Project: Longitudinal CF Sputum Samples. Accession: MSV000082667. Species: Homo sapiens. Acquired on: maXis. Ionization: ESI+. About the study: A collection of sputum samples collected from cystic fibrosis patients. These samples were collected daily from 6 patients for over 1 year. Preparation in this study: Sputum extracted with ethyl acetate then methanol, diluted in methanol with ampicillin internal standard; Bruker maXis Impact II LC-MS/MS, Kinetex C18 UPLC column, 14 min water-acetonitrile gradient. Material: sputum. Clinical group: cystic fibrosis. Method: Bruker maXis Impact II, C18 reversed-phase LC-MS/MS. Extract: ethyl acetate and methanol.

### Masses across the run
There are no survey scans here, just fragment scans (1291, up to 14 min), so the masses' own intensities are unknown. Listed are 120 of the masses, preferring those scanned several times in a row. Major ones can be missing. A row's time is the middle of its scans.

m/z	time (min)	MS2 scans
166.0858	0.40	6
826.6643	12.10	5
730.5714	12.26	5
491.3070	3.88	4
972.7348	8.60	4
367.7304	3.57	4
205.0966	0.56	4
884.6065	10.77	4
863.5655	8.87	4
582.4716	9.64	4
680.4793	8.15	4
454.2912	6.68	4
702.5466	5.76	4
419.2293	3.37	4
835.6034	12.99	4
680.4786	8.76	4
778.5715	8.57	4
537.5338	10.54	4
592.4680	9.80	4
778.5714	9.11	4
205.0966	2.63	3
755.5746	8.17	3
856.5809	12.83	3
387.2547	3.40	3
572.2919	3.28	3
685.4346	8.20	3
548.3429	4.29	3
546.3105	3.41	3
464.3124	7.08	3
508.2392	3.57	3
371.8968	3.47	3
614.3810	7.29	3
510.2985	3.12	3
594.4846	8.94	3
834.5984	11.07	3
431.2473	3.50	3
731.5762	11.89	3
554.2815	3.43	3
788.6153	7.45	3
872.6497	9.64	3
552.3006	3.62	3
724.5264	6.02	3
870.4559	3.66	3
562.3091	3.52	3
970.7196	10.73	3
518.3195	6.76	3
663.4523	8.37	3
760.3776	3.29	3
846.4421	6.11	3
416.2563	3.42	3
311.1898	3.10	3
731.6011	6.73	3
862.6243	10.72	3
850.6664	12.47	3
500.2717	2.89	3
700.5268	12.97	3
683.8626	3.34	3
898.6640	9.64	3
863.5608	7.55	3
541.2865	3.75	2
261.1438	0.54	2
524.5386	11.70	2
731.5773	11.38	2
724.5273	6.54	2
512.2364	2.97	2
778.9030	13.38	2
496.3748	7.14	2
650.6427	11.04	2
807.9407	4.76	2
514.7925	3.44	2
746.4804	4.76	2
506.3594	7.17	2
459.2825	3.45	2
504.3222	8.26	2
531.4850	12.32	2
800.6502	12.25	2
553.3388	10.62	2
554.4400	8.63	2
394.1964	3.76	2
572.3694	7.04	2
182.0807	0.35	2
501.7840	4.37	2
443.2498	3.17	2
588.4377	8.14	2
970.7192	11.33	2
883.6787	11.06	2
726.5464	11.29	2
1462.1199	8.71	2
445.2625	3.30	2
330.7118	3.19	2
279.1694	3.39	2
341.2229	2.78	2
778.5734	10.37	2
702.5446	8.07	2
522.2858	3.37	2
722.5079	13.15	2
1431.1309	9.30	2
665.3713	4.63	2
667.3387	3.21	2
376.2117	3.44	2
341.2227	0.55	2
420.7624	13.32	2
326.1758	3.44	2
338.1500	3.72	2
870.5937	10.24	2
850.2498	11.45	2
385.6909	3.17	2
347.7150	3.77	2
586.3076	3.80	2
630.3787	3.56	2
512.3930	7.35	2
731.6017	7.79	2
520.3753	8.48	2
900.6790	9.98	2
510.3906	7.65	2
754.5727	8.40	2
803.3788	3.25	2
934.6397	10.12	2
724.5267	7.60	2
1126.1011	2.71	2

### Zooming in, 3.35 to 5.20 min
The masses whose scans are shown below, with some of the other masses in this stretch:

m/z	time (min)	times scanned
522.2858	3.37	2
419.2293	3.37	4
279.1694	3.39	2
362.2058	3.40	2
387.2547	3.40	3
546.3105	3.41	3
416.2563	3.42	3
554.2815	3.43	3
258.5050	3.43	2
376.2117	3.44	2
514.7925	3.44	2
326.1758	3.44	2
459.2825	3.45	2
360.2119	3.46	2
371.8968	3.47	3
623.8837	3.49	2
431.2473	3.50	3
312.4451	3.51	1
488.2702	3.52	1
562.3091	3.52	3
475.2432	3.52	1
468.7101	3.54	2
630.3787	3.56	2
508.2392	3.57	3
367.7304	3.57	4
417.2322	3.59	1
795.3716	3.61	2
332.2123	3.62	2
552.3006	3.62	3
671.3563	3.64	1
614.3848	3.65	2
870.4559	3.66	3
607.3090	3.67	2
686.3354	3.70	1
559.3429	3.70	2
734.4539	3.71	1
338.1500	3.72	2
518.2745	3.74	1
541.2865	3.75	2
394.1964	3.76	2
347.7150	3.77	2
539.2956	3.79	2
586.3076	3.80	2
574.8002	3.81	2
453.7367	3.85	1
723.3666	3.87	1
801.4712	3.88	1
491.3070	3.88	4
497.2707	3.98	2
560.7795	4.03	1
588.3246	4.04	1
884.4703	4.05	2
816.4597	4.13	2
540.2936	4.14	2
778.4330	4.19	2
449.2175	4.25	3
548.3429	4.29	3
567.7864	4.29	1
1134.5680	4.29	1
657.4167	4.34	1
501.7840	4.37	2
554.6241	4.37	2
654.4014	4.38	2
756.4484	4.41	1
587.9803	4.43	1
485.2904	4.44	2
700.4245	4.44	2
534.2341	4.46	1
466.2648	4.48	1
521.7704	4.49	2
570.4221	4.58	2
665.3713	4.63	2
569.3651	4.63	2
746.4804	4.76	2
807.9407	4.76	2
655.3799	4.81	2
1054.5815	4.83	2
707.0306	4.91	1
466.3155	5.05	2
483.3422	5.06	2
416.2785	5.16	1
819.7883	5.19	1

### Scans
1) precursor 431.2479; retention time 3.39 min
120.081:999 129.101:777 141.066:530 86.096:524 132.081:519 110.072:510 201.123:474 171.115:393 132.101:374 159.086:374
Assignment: Fragments with one fitting formula: 132.081 C9H10N+, 86.096 C5H12N+. Often a marker: 86.096 (leucine or isoleucine immonium); isomers are possible.

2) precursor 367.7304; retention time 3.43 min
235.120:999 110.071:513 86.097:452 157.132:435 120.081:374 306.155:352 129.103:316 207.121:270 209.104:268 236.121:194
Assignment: Fragments with one fitting formula: 120.081 C8H10N+, 110.071 C5H8N3+. Often a marker: 120.081 (phenylalanine immonium), 110.071 (histidine immonium); isomers are possible.

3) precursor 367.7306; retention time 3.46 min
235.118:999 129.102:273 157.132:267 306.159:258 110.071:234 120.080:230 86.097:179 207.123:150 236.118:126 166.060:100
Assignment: Fragments with one fitting formula: 166.060 C7H8N3O2+, 129.102 C6H13N2O+, 120.080 C8H10N+, 110.071 C5H8N3+. Often a marker: 120.080 (phenylalanine immonium), 110.071 (histidine immonium); isomers are possible.

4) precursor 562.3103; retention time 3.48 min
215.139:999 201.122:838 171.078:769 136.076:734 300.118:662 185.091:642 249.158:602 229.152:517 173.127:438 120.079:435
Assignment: Unassigned.

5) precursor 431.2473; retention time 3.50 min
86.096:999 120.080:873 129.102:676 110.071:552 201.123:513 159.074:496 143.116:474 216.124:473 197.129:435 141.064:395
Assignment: Fragments with one fitting formula: 129.102 C6H13N2O+, 120.080 C8H10N+, 110.071 C5H8N3+, 86.096 C5H12N+. Often a marker: 120.080 (phenylalanine immonium), 110.071 (histidine immonium), 86.096 (leucine or isoleucine immonium); isomers are possible.

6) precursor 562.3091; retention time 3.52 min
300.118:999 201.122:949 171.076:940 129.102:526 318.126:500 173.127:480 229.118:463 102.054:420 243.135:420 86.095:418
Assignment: Ion formula probably C24H44N5O10+. Confidence 0.72.
Assigned peaks: 86.095 C5H12N+; 102.054 C4H8NO2+; 129.102 C6H13N2O+; 171.076 C7H11N2O3+; 173.127 C8H17N2O2+; 229.118 C10H17N2O4+; 300.118 C12H18N3O6+

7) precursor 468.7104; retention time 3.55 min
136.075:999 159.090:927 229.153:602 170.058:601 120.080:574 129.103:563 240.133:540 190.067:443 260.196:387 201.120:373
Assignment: Fragments with one fitting formula: 120.080 C8H10N+. Often a marker: 120.080 (phenylalanine immonium); isomers are possible.

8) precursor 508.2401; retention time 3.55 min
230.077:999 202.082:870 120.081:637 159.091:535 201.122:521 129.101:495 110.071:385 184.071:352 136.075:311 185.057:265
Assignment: Fragments with one fitting formula: 159.091 C10H11N2+, 136.075 C8H10NO+, 120.081 C8H10N+, 110.071 C5H8N3+. Often a marker: 159.091 (tryptophan immonium), 136.075 (tyrosine immonium), 120.081 (phenylalanine immonium); isomers are possible.

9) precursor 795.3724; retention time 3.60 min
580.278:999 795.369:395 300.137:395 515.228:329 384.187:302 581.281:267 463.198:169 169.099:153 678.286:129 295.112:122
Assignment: Ion formula probably C35H55N8O11S+. Confidence 0.51.

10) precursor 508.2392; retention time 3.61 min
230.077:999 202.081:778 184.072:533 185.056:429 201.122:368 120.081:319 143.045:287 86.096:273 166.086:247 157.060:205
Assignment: Fragments with one fitting formula: 143.045 C5H7N2O3+, 120.081 C8H10N+, 86.096 C5H12N+. Often a marker: 120.081 (phenylalanine immonium); isomers are possible. Ranked ion formulas (unconfirmed): C23H34N5O8+ 0.11.

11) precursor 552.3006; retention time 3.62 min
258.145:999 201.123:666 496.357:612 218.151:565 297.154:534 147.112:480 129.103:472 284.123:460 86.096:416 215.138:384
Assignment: Ion formula probably C26H42N5O8+. Confidence 0.56.
Assigned peaks: 86.096 C5H12N+; 147.112 C6H15N2O2+; 201.123 C9H17N2O3+; 215.138 C10H19N2O3+; 258.145 C11H20N3O4+; 284.123 C12H18N3O5+

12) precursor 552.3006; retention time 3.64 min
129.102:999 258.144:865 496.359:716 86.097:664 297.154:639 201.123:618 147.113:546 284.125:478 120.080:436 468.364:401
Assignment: Ion formula probably C26H42N5O8+. Confidence 0.56.
Assigned peaks: 86.097 C5H12N+; 120.080 C8H10N+; 129.102 C6H13N2O+; 147.113 C6H15N2O2+; 201.123 C9H17N2O3+; 258.144 C11H20N3O4+; 284.125 C14H20O6+•; 297.154 C12H25O8+

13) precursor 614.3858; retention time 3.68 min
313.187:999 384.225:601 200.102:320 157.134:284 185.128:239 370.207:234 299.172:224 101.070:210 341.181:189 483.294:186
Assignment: [M+H]+ of C28H51N7O8; a weak lead is CCC(C)C(NC(=O)C(NC(=O)C(C)NC(=O)C(C)N)C(C)C)C(=O)NC(CCC(N)=O)C(=O)NC(CC(C)C)C(=O)O or something close to it. Confidence 0.51. Likely class: Carboxylic acids and derivatives.
Assigned peaks: 101.070 C4H9N2O+; 157.134 C8H17N2O+; 185.128 C9H17N2O2+; 200.102 C8H14N3O3+; 299.172 C13H23N4O4+; 313.187 C14H25N4O4+; 341.181 C15H25N4O5+; 370.207 C16H28N5O5+; 384.225 C19H32N2O6+•

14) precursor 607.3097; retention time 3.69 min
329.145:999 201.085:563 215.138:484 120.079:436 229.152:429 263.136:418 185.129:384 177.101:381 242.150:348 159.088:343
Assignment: Ion formula probably C28H43N6O9+. A better scan would help confirm this. Confidence 0.60.
Assigned peaks: 159.088 C5H11N4O2+; 177.101 C8H11N5+•; 185.129 C9H17N2O2+; 201.085 C6H11N5O3+•; 215.138 C10H19N2O3+; 242.150 C11H20N3O3+; 329.145 C13H21N4O6+

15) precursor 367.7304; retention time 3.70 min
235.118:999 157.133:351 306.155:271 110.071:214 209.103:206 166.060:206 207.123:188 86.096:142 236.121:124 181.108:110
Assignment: Fragments with one fitting formula: 157.133 C8H17N2O+, 110.071 C5H8N3+, 86.096 C5H12N+. Often a marker: 110.071 (histidine immonium); isomers are possible.

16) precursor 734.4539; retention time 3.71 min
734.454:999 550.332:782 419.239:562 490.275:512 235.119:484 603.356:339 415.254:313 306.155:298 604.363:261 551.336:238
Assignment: No annotation.

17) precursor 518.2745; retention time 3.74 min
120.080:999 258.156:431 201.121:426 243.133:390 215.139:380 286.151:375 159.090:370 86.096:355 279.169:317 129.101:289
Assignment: Fragments with one fitting formula: 120.080 C8H10N+, 86.096 C5H12N+. Often a marker: 120.080 (phenylalanine immonium), 86.096 (leucine or isoleucine immonium); isomers are possible.

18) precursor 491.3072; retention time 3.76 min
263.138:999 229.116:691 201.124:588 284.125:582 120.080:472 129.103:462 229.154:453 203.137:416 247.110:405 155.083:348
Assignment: No annotation.

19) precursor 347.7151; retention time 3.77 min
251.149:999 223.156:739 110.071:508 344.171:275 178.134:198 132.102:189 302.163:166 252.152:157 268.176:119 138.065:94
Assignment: Fragments with one fitting formula: 132.102 C6H14NO2+, 110.071 C5H8N3+. Often a marker: 110.071 (histidine immonium); isomers are possible.

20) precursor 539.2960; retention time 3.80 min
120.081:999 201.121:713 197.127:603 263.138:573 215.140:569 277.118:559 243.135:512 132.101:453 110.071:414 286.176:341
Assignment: Fragments with one fitting formula: 132.101 C6H14NO2+, 120.081 C8H10N+, 110.071 C5H8N3+. Often a marker: 120.081 (phenylalanine immonium), 110.071 (histidine immonium); isomers are possible.

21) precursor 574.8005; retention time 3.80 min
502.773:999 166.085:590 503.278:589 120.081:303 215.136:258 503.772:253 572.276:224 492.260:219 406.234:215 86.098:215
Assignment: Fragments with one fitting formula: 120.081 C8H10N+. Often a marker: 120.081 (phenylalanine immonium); isomers are possible.

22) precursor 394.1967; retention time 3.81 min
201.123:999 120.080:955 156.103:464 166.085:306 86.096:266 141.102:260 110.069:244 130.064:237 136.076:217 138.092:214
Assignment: [M+H]+ of C19H27N3O6; a weak lead is Asp-Leu-Phe, CC(C)CC(NC(=O)C(N)CC(=O)O)C(=O)NC(Cc1ccccc1)C(=O)O or something close to it. Confidence 0.52. Likely class: Polypeptides.
Assigned peaks: 86.096 C5H12N+; 120.080 C8H10N+; 130.064 C9H8N+; 136.076 C8H10NO+; 141.102 C7H13N2O+; 166.085 C9H12NO2+; 201.123 C9H17N2O3+
Possible structures for C19H27N3O6 [M+H]+ (probability): Asp-Leu-Phe, CC(C)CC(NC(=O)C(N)CC(=O)O)C(=O)NC(Cc1ccccc1)C(=O)O: 0.23; Asp-Ile-Phe, CCC(C)C(NC(=O)C(N)CC(=O)O)C(=O)NC(Cc1ccccc1)C(=O)O: 0.09; other: 0.68

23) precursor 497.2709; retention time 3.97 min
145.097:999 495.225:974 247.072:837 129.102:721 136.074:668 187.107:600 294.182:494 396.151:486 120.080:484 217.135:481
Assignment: Fragments with one fitting formula: 145.097 C6H13N2O2+, 129.102 C6H13N2O+.

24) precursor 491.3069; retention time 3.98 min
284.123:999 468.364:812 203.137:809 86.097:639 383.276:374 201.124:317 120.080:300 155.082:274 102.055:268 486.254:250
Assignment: Fragments with one fitting formula: 120.080 C8H10N+, 102.055 C4H8NO2+, 86.097 C5H12N+. Often a marker: 120.080 (phenylalanine immonium), 86.097 (leucine or isoleucine immonium); isomers are possible.

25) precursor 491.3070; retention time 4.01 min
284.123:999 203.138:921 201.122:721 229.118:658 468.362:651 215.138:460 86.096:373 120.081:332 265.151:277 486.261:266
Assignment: Fragments with one fitting formula: 120.081 C8H10N+, 86.096 C5H12N+. Often a marker: 120.081 (phenylalanine immonium), 86.096 (leucine or isoleucine immonium); isomers are possible.

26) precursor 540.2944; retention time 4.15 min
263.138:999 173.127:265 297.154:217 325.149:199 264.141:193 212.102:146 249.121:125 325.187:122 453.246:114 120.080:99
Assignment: Fragments with one fitting formula: 120.080 C8H10N+.

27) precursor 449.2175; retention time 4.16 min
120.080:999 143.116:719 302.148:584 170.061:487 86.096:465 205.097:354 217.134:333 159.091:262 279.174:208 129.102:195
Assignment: Ion formula probably C25H29N4O4+. Confidence 0.53.
Assigned peaks: 86.096 C5H12N+; 120.080 C8H10N+; 129.102 C6H13N2O+; 159.091 C10H11N2+; 205.097 C11H13N2O2+; 217.134 C13H17N2O+; 279.174 C20H23O+; 302.148 C16H20N3O3+

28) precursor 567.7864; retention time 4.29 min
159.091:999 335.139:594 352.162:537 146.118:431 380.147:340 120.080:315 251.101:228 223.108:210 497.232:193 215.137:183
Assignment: Fragments with one fitting formula: 159.091 C10H11N2+. Often a marker: 159.091 (tryptophan immonium); isomers are possible.

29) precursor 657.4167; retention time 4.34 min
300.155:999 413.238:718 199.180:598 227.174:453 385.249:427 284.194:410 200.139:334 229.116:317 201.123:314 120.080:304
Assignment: C31H57N6O9+; most likely C31H56N6O9 as [M+H]+. No structure assigned. Confidence 0.89.
Assigned peaks: 120.080 C8H10N+; 199.180 C11H23N2O+; 200.139 C9H18N3O2+; 201.123 C9H17N2O3+; 227.174 C12H23N2O2+; 229.116 C8H15N5O3+•; 284.194 C12H24N6O2+•; 300.155 C13H22N3O5+; 413.238 C19H33N4O6+

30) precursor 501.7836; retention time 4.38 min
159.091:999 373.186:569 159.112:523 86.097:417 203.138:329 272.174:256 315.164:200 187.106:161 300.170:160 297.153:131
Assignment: Fragments with one fitting formula: 159.112 C7H15N2O2+, 159.091 C10H11N2+. Often a marker: 159.091 (tryptophan immonium); isomers are possible.

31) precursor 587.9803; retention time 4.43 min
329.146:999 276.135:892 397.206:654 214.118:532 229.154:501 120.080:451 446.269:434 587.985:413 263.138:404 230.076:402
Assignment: Fragments with one fitting formula: 120.080 C8H10N+. Often a marker: 120.080 (phenylalanine immonium); isomers are possible.

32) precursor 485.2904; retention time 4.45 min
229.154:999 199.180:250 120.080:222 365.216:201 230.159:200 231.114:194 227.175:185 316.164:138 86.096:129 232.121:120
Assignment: Fragments with one fitting formula: 120.080 C8H10N+, 86.096 C5H12N+. Often a marker: 120.080 (phenylalanine immonium); isomers are possible.

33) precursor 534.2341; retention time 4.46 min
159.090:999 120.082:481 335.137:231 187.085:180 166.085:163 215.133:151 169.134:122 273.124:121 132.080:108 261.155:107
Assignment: The ion is C28H32N5O6+. A better scan would help confirm this.

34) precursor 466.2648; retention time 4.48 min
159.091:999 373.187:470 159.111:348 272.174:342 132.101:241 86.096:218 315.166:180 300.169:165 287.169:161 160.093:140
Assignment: Fragments with one fitting formula: 159.091 C10H11N2+, 86.096 C5H12N+. Often a marker: 159.091 (tryptophan immonium), 86.096 (leucine or isoleucine immonium); isomers are possible.

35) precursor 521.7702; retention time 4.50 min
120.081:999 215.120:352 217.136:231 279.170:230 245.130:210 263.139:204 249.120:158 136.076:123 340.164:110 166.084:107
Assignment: Fragments with one fitting formula: 136.076 C8H10NO+, 120.081 C8H10N+. Often a marker: 120.081 (phenylalanine immonium); isomers are possible.

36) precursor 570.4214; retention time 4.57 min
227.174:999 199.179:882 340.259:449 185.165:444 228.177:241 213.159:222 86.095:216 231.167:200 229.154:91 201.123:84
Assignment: C29H56N5O6+; most likely C29H55N5O6 as [M+H]+. No structure assigned. Confidence 0.96.
Assigned peaks: 86.095 C5H12N+; 185.165 C10H21N2O+; 201.123 C9H17N2O3+; 213.159 C11H21N2O2+; 227.174 C12H23N2O2+; 229.154 C11H21N2O3+; 340.259 C18H34N3O3+

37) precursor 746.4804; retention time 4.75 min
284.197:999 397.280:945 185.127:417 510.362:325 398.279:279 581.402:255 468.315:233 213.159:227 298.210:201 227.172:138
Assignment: C38H64N7O8+; most likely C38H63N7O8 as [M+H]+. No structure assigned. Confidence 0.97. Likely class: Polypeptides.
Assigned peaks: 185.127 C9H17N2O2+; 213.159 C11H21N2O2+; 284.197 C14H26N3O3+; 298.210 C13H26N6O2+•; 398.279 C24H36N3O2+; 468.315 C23H42N5O5+

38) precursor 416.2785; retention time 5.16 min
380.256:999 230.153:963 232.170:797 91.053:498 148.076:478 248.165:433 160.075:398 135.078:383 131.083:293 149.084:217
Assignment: The ion is C25H38NO4+. Confidence 1.00. Likely class: Benzene and substituted derivatives.
Assigned peaks: 91.053 C7H7+; 148.076 C9H10NO+; 149.084 C9H11NO+•; 160.075 C10H10NO+; 230.153 C15H20NO+; 232.170 C15H22NO+; 248.165 C15H22NO2+

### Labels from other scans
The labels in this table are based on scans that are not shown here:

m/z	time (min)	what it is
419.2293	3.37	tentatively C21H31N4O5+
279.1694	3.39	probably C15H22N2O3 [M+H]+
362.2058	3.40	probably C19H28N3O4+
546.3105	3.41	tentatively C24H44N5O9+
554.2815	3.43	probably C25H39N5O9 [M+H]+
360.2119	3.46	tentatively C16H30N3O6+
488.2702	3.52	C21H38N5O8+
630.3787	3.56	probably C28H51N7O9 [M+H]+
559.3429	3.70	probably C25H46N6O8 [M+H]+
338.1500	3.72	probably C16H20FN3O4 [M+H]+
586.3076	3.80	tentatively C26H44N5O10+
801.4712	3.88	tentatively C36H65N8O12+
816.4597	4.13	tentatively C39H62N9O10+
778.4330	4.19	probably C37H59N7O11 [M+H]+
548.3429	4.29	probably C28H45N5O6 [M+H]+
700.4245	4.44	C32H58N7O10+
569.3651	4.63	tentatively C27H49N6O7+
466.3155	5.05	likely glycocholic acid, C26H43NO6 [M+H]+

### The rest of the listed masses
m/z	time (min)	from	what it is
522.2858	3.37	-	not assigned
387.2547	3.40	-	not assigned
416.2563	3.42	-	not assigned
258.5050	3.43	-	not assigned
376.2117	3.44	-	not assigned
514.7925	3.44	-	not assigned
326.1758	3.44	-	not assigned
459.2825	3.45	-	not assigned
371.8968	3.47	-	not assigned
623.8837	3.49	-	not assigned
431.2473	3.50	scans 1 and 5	not assigned
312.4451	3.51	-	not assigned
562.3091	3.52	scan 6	tentatively C24H44N5O10+
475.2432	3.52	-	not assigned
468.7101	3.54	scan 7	not assigned
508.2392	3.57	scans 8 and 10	not assigned
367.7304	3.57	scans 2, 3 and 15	not assigned
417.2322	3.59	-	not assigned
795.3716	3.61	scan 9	tentatively C35H55N8O11S+
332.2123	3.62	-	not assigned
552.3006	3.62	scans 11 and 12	tentatively C26H42N5O8+
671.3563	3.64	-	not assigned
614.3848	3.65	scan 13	tentatively CCC(C)C(NC(=O)C(NC(=O)C(C)NC(=O)C(C)N)C(C)C)C(=O)NC(CCC(N)=O)C(=O)NC(CC(C)C)C(=O)O or an isomer, C28H51N7O8 [M+H]+
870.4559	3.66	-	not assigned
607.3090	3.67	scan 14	tentatively C28H43N6O9+
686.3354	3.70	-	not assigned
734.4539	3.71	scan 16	not assigned
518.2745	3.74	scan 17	not assigned
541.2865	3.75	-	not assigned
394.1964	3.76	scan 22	tentatively Asp-Leu-Phe or an isomer, C19H27N3O6 [M+H]+
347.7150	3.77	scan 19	not assigned
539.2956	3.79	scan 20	not assigned
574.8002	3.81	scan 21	not assigned
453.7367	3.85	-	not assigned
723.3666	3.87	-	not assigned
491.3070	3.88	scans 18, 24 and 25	not assigned
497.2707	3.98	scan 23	not assigned
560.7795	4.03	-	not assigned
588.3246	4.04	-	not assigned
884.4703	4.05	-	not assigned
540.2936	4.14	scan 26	not assigned
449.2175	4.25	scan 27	tentatively C25H29N4O4+
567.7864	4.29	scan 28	not assigned
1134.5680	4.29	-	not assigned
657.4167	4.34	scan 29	probably C31H56N6O9 [M+H]+
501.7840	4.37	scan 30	not assigned
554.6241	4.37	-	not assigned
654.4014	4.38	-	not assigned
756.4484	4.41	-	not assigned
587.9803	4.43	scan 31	not assigned
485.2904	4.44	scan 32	not assigned
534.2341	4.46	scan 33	probably C28H32N5O6+
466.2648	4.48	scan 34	not assigned
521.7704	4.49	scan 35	not assigned
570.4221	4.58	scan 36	probably C29H55N5O6 [M+H]+
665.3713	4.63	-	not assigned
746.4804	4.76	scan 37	probably C38H63N7O8 [M+H]+
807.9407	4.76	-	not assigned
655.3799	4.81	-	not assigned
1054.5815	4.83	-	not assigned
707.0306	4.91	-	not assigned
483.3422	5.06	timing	probably [M+NH4]+ of the molecule that gives 466.3155 (likely glycocholic acid)
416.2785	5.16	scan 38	C25H38NO4+
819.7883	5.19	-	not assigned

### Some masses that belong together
- At 5.05 min, 2 masses probably come from one molecule, likely glycocholic acid (C26H43NO6): 466.3155 [M+H]+ and 483.3422 [M+NH4]+.